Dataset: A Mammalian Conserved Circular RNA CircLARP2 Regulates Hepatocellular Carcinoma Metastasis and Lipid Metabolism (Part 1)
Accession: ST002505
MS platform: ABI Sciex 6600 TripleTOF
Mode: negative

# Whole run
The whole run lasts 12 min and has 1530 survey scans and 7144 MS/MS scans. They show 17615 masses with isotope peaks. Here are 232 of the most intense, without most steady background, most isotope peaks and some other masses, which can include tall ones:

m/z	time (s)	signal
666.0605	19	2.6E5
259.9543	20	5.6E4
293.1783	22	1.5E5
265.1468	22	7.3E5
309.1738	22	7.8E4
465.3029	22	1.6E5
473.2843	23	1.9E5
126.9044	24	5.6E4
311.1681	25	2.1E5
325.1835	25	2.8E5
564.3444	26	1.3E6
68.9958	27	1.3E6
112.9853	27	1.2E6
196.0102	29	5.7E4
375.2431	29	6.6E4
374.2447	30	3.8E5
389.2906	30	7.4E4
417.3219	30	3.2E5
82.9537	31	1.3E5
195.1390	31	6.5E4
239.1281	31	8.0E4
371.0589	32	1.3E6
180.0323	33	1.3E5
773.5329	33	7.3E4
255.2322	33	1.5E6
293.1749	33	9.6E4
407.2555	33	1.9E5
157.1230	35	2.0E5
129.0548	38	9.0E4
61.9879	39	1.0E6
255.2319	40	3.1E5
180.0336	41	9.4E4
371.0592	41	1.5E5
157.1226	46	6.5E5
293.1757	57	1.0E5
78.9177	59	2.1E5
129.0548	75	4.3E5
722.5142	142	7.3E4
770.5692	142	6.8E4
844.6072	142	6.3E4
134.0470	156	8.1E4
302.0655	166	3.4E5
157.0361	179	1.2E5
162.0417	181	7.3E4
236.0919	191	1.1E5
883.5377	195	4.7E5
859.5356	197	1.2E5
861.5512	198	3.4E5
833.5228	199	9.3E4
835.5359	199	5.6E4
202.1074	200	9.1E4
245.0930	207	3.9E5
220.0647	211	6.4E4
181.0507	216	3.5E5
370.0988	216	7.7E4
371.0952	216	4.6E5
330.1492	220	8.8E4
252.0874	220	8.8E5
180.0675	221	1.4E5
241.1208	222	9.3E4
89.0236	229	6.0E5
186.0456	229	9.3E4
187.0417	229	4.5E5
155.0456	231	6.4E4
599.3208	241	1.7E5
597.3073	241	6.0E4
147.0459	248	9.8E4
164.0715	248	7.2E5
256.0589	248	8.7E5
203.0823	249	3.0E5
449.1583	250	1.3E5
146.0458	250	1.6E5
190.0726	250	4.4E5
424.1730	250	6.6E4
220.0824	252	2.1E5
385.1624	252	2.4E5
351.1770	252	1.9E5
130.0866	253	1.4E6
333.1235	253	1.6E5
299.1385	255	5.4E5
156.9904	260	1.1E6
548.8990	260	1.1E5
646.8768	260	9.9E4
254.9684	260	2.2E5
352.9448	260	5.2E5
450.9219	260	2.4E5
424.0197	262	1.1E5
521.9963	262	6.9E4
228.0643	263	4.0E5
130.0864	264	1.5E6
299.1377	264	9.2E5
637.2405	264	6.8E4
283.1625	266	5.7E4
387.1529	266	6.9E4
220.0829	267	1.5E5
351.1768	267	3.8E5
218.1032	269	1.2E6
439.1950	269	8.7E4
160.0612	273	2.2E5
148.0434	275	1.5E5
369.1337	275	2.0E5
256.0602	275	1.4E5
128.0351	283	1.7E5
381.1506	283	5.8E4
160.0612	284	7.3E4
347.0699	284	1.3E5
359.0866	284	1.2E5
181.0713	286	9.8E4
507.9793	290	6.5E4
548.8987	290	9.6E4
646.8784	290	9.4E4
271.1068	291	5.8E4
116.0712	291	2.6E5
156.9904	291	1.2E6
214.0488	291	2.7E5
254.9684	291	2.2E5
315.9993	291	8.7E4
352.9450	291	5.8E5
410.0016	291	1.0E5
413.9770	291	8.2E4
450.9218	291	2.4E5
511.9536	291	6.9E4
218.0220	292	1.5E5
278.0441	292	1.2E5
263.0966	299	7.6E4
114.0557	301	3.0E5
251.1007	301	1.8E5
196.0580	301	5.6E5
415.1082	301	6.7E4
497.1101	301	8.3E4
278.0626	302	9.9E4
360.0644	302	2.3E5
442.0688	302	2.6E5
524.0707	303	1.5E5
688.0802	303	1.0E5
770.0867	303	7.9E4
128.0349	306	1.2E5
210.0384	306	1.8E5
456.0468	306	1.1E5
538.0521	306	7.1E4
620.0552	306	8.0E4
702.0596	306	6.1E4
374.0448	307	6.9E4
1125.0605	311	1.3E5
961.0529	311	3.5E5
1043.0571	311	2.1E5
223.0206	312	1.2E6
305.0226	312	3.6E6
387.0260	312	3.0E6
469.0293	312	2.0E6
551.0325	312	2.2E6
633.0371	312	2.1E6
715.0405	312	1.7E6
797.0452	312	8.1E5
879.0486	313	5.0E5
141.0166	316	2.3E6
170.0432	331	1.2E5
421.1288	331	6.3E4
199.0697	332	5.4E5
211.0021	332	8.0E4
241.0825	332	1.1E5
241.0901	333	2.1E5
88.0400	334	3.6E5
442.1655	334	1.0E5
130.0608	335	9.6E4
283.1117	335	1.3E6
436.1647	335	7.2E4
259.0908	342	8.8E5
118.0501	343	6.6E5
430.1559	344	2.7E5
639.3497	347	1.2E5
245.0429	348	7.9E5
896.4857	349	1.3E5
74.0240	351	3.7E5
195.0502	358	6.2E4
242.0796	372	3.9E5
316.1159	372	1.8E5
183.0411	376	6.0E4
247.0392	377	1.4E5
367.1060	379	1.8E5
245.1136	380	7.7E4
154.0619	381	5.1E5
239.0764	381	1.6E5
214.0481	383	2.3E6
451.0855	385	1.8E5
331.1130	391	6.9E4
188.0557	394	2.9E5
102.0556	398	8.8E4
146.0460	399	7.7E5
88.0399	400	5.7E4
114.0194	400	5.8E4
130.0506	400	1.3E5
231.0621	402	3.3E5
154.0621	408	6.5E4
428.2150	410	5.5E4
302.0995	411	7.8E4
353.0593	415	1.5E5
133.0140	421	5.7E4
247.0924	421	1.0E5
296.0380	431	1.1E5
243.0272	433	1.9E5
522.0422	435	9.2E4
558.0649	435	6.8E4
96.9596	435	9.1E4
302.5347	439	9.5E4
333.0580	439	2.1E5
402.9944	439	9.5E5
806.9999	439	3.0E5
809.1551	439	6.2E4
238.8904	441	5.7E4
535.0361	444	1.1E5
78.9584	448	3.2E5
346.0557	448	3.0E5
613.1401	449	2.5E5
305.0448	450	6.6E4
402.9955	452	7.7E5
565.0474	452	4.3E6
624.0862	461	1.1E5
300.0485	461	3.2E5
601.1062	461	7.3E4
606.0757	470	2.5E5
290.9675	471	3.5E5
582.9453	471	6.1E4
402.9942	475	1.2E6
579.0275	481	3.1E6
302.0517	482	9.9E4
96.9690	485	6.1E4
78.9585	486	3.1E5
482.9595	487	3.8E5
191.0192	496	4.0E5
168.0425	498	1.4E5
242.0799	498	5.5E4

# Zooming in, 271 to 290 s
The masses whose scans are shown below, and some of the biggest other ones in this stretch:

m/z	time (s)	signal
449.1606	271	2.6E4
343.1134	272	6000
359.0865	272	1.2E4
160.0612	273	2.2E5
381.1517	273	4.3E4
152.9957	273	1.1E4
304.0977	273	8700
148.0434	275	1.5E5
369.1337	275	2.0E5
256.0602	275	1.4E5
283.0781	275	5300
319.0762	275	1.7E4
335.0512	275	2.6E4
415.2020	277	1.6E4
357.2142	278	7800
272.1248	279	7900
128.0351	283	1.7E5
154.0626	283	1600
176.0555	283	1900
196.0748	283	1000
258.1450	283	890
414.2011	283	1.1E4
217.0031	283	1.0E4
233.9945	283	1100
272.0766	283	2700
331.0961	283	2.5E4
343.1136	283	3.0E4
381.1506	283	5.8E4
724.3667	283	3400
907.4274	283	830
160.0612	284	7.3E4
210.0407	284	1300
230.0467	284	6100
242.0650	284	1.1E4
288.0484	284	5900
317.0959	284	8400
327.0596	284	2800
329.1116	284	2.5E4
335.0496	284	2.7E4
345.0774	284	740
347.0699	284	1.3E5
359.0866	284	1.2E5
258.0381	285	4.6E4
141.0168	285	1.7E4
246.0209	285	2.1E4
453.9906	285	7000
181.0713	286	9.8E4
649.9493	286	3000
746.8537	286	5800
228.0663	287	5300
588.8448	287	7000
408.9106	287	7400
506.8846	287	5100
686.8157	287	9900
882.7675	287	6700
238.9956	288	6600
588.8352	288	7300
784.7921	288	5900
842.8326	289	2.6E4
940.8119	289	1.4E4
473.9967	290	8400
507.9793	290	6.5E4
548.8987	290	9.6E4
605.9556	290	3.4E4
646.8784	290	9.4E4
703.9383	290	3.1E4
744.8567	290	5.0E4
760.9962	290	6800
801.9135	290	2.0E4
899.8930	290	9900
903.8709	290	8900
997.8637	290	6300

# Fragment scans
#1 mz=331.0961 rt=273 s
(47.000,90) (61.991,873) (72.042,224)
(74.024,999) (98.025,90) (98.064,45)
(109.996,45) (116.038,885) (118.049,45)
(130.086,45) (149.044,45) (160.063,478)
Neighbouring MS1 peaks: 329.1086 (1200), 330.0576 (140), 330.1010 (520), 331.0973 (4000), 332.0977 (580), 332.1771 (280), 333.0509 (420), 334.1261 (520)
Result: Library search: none. No confident formula. Fragments with one fitting formula: 98.025 C4H4NO2-, 74.024 C2H4NO2-. Commonly read as 74.024 (glycinate), though other structures fit.

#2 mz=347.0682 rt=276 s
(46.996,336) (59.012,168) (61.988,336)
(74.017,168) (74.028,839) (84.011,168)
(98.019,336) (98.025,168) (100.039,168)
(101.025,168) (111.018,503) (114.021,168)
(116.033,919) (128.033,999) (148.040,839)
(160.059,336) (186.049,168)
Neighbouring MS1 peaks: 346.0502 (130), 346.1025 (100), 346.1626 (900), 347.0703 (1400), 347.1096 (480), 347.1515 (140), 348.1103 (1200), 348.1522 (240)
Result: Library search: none. No confident formula. Fragments with one fitting formula: 101.025 C4H5O3-, 98.025 C4H4NO2-.

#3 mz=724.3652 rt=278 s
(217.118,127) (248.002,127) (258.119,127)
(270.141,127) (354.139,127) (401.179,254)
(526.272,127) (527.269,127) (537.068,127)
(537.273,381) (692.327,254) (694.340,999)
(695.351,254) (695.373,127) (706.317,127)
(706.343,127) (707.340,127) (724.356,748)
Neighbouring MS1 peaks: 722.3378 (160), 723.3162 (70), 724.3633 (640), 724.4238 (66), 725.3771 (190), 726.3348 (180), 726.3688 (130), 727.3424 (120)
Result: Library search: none. Candidate ion formulas, none certain: C35H54N3O13- 0.08. Neutral losses: NH3 to 707.340.

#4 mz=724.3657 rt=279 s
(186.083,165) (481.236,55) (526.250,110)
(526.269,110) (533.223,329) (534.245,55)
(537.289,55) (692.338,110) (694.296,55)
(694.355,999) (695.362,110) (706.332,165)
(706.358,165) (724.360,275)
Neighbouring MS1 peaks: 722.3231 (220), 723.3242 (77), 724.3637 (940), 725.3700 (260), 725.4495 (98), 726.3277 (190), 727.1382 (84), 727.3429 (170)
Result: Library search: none. No confident formula. Neutral losses: CH2O to 694.355, CH4O to 692.338.

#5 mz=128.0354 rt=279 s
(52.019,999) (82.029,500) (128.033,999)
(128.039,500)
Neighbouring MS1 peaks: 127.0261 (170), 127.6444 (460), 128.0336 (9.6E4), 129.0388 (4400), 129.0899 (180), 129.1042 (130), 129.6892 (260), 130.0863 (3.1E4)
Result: Ion formula C5H6NO3-; adduct and structure open. (p = 1.00). Likely class: Carboxylic acids and derivatives.
Fragment ions: 52.019 C3H2N-; 82.029 C4H4NO-

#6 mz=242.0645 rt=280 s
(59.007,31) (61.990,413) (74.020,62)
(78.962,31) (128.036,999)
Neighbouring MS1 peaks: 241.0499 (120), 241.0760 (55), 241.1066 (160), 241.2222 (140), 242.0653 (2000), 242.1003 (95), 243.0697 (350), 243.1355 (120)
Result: Ion formula probably C8H13NNaO6-. Another ion of the same compound would help confirm this. (p = 0.75).
Fragment ions: 128.036 C5H6NO3-

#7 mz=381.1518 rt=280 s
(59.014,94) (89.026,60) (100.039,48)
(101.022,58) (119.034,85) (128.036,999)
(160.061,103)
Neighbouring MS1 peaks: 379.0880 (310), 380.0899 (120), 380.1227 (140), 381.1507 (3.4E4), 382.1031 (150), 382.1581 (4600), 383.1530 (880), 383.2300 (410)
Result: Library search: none. No confident formula. Fragments with one fitting formula: 59.014 C2H3O2-.

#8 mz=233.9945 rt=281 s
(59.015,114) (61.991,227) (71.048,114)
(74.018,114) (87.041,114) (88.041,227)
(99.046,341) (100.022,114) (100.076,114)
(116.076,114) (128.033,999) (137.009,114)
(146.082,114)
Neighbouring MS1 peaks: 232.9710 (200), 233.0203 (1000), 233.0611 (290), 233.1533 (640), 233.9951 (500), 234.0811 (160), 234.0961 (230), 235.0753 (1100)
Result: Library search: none. No confident formula. Fragments with one fitting formula: 59.015 C2H3O2-. The spectrum may be mixed.

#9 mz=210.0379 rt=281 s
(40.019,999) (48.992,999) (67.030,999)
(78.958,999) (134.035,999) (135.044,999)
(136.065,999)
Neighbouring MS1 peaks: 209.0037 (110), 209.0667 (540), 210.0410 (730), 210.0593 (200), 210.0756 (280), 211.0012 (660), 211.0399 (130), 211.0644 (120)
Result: Ion formula probably C7H9NNaO5-. Another ion of the same compound would help confirm this. Much of the strong signal is not assigned to this ion.

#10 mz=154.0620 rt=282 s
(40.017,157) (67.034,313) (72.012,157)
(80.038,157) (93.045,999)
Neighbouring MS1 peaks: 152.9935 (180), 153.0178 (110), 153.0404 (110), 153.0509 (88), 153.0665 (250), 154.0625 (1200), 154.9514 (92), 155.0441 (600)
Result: Neutral formula C6H9N3O2 ([M-H]-); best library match histidine, SMILES NC(Cc1cnc[nH]1)C(=O)O. Belongs to Organic acids and derivatives / Carboxylic acids and derivatives.
Fragment ions: 80.038 C4H4N2-•; 93.045 C5H5N2-

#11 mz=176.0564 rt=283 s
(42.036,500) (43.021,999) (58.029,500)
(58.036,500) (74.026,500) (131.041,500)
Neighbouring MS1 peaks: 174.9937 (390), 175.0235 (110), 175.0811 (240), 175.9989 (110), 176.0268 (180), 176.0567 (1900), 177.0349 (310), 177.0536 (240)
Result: Ion formula probably C6H10NO5-. A better scan would help confirm this. Much of the strong signal is not assigned to this ion.

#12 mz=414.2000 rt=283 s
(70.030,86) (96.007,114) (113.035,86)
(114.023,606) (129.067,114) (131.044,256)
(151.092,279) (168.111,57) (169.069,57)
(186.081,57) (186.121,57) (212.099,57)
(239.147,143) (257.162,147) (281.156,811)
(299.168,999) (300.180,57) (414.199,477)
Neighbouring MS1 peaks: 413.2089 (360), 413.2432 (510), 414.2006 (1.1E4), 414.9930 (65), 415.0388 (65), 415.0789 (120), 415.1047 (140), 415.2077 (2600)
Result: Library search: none. No confident formula. Fragments with one fitting formula: 113.035 C4H5N2O2-, 70.030 C3H4NO-.

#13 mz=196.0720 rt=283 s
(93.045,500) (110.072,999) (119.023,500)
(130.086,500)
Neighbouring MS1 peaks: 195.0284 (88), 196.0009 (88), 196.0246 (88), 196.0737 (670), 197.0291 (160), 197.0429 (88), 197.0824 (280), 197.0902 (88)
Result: [M-H]- of C8H11N3O3; a weak lead is N-Acetylhistidine, CC(=O)NC(Cc1cnc[nH]1)C(=O)O or something close to it. (p = 0.52).
Fragment ions: 93.045 C5H5N2-; 110.072 C5H8N3-
Structure candidates for C8H11N3O3 [M-H]-, most likely first: N-Acetylhistidine, CC(=O)NC(Cc1cnc[nH]1)C(=O)O 0.48; not listed 0.52

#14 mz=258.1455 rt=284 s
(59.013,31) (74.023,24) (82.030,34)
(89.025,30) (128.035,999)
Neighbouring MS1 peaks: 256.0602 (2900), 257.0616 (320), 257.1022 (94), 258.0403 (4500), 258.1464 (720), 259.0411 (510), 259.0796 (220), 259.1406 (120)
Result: Ion C11H20N3O4-, likely [M-H]- of C11H21N3O4; structure open. (p = 0.71) Likely class: Carboxylic acids and derivatives. The spectrum may be mixed.
Fragment ions: 128.035 C5H6NO3-
Structure candidates for C11H21N3O4 [M-H]-, most likely first: Leucyl-Gamma-glutamate, CC(C)CC(N)C(=O)NC(=O)CCC(N)C(=O)O 0.06; NC(CCC(=O)N1CCN(CCO)CC1)C(=O)O 0.04; Isoleucyl-Gamma-glutamate, CCC(C)C(N)C(=O)NC(=O)CCC(N)C(=O)O 0.04; CC(=O)NCCCCNC(=O)CCC(N)C(=O)O (in silico) 0.04; not listed 0.82

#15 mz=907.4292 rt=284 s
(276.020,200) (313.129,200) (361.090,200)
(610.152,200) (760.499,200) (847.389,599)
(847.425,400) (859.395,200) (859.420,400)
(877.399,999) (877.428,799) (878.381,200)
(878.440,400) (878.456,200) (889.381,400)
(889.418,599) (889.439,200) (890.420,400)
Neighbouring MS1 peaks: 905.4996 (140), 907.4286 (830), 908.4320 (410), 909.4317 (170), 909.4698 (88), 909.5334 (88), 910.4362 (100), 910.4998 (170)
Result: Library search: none. No confident formula. Neutral losses: H2O to 889.418, CH4S to 859.420.

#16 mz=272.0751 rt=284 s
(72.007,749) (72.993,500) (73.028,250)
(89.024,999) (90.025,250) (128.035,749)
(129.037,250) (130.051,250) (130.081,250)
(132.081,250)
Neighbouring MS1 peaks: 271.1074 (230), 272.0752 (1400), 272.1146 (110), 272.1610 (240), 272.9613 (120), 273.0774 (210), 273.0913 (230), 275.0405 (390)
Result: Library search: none. No confident formula. Fragments with one fitting formula: 130.051 C5H8NO3-, 89.024 C3H5O3-, 72.993 C2HO3-. Commonly read as 89.024 (lactate), though other structures fit.

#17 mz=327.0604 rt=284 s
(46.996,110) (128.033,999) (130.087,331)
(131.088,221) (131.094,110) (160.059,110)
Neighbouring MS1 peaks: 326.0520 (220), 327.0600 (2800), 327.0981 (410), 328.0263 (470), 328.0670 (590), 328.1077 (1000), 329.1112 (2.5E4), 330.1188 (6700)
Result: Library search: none. Candidate ion formulas, none certain: C12H15N4O3S2- 0.13.

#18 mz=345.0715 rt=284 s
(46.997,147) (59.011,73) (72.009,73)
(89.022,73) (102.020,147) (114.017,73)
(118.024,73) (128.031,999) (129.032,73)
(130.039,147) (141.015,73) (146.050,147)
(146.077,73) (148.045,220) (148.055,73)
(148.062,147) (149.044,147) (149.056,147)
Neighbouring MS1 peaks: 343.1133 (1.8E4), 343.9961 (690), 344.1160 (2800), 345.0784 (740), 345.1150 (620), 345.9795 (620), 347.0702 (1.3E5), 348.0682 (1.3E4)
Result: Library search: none. No confident formula. Fragments with one fitting formula: 102.020 C3H4NO3-, 72.009 C2H2NO2-.

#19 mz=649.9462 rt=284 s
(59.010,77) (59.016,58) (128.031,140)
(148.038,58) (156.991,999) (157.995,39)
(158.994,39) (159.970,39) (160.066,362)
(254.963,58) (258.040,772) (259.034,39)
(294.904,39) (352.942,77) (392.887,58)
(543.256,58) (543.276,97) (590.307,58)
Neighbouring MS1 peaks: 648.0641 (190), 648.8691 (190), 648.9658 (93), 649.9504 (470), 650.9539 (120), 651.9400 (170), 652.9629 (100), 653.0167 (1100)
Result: Likely salt cluster ion: C14H15NO12F6Na3K2-. (p = 0.68) The spectrum may be mixed.

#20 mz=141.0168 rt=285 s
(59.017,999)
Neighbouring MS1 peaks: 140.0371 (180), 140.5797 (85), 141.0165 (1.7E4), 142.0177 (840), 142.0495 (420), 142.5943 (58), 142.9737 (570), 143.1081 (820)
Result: Likely salt cluster ion: C4H6O4Na-. A better scan would help confirm this. (p = 0.95)

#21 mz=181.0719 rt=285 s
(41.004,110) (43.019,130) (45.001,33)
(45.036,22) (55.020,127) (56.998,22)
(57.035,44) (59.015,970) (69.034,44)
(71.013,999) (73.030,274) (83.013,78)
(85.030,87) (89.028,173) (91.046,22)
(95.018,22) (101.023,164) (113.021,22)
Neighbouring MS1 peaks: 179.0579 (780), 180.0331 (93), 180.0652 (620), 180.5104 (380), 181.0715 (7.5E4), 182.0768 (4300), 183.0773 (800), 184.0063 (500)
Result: C6H14O6, [M-H]-: Mannitol or an isomer (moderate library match). OCC(O)C(O)C(O)C(O)CO. Compound class: Organooxygen compounds.
Fragment ions: 41.004 C2HO-; 43.019 C2H3O-; 55.020 C3H3O-; 57.035 C3H5O-; 59.015 C2H3O2-; 71.013 C3H3O2-; 73.030 C3H5O2-; 83.013 C4H3O2-; 85.030 C4H5O2-; 101.023 C4H5O3-

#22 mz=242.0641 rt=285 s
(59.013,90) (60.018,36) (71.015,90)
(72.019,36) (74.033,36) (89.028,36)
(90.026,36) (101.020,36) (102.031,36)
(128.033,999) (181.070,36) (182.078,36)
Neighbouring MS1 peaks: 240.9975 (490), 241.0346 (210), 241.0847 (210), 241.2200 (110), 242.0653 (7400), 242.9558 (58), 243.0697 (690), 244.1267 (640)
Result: Ion C8H13NNaO6-, likely [M-H+HCOONa]- of C7H13NO4; structure open. Another ion of the same compound would help confirm this. (p = 0.75).
Fragment ions: 59.013 C2H3O2-; 128.033 C3H7NNaO3-

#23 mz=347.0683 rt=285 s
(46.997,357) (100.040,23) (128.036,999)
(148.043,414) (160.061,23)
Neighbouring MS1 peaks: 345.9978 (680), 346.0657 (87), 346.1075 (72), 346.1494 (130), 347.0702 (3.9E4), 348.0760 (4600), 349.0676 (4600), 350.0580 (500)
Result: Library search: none. Candidate ion formulas, none certain: C11H15N4O7S- 0.17.

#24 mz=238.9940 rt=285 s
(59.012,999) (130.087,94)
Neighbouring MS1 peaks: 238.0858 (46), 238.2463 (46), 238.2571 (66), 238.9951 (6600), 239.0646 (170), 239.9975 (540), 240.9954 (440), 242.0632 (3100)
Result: Likely salt cluster ion: C4H9O8PNa-. A better scan would help confirm this. (p = 0.95)

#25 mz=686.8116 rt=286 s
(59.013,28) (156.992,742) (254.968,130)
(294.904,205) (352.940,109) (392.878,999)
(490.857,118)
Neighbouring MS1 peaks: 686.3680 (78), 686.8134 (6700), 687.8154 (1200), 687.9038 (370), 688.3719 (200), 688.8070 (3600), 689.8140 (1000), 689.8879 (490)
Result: Likely inorganic or metal-containing ion. (p = 0.80)

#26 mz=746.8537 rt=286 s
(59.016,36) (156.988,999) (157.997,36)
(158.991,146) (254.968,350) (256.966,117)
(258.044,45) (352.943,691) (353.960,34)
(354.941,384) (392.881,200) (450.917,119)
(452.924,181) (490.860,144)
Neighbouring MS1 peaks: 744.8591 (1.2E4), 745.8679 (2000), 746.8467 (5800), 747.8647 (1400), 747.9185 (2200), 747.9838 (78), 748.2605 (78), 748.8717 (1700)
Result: Likely salt cluster ion: C11H16O22PNa6K2-. (p = 0.61)

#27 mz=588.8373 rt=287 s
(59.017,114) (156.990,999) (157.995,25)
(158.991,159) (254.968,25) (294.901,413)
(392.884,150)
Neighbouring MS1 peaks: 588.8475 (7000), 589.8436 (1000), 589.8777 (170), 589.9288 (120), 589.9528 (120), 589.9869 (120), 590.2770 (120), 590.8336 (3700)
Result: Likely salt cluster ion: C8H7O14ClF3Na4K2-. (p = 0.71)

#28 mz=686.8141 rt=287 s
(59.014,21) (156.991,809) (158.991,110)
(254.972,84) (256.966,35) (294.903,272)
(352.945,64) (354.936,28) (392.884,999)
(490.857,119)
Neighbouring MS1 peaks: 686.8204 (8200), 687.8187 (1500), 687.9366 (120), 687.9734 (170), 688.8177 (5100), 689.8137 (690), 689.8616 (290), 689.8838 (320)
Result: Likely inorganic or metal-containing ion. A better scan would help confirm this. (p = 0.78)

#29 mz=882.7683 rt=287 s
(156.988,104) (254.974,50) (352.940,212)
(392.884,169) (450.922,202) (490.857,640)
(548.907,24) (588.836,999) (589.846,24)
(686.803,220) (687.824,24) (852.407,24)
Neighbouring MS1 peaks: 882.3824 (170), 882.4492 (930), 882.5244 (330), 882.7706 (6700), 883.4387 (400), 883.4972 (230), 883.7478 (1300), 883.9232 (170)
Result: Likely salt cluster ion: C12H12O24ClNa10K2-. (p = 0.53)

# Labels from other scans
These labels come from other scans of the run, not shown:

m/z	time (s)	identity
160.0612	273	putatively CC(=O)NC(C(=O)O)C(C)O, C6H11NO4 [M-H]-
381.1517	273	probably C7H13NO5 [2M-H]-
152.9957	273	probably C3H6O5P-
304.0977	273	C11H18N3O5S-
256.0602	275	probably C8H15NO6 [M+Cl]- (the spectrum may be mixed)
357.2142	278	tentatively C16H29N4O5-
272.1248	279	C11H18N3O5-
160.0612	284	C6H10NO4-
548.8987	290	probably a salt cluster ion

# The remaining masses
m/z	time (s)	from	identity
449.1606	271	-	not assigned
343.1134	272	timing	probably [2M+Na-2H]- of the molecule that gives 160.0612 (putatively CC(=O)NC(C(=O)O)C(C)O)
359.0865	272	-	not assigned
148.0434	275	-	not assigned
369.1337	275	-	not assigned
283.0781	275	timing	probably [M+NO3]- of the molecule that gives 256.0602 (C8H15NO6)
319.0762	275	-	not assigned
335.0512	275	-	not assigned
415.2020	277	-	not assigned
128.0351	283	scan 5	C5H6NO3-
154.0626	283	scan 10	putatively histidine, C6H9N3O2 [M-H]-
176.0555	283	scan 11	tentatively C6H10NO5- (the spectrum may be mixed)
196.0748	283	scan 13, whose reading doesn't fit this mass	not assigned
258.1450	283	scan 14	probably C11H21N3O4 [M-H]- (the spectrum may be mixed)
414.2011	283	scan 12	not assigned
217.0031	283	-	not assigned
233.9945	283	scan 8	not assigned
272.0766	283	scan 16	not assigned
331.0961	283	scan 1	not assigned
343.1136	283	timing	probably [2M+Na-2H]- of the molecule that gives 160.0612 (C6H11NO4)
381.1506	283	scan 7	not assigned
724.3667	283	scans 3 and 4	not assigned
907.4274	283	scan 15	not assigned
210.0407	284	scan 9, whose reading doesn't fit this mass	not assigned
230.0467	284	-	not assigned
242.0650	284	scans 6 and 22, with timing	probably [M-H+CH3COONa]- of the molecule that gives 160.0612 (C6H11NO4)
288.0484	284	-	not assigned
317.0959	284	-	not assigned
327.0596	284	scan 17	not assigned
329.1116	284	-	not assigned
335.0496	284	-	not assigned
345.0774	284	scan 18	not assigned
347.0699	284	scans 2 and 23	not assigned
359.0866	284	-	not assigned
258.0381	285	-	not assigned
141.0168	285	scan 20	probably a salt cluster ion
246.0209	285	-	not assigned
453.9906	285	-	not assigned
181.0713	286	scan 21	tentatively Mannitol or an isomer, C6H14O6 [M-H]-
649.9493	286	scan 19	probably a salt cluster ion
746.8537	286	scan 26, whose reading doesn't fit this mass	not assigned
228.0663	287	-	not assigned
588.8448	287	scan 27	probably a salt cluster ion
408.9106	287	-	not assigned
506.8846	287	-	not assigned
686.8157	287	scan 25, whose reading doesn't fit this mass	not assigned
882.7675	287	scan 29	probably a salt cluster ion
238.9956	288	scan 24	probably a salt cluster ion
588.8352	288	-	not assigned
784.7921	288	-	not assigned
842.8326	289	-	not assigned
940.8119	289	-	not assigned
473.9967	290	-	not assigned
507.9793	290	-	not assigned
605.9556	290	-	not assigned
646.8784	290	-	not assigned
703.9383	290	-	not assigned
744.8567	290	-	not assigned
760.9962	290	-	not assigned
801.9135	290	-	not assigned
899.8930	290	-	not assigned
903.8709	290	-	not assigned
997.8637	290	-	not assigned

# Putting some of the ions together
- At 273 s, 2 masses probably come from one molecule, putatively CC(=O)NC(C(=O)O)C(C)O (C6H11NO4): 160.0612 [M-H]- and 343.1134 [2M+Na-2H]-.
- At 275 s, 2 masses probably come from one molecule, C8H15NO6: 256.0602 [M+Cl]- and 283.0781 [M+NO3]-.
- At 284 s, 3 masses probably come from one molecule, C6H11NO4: 160.0612 [M-H]-, 242.0650 [M-H+CH3COONa]- and 343.1136 [2M+Na-2H]-.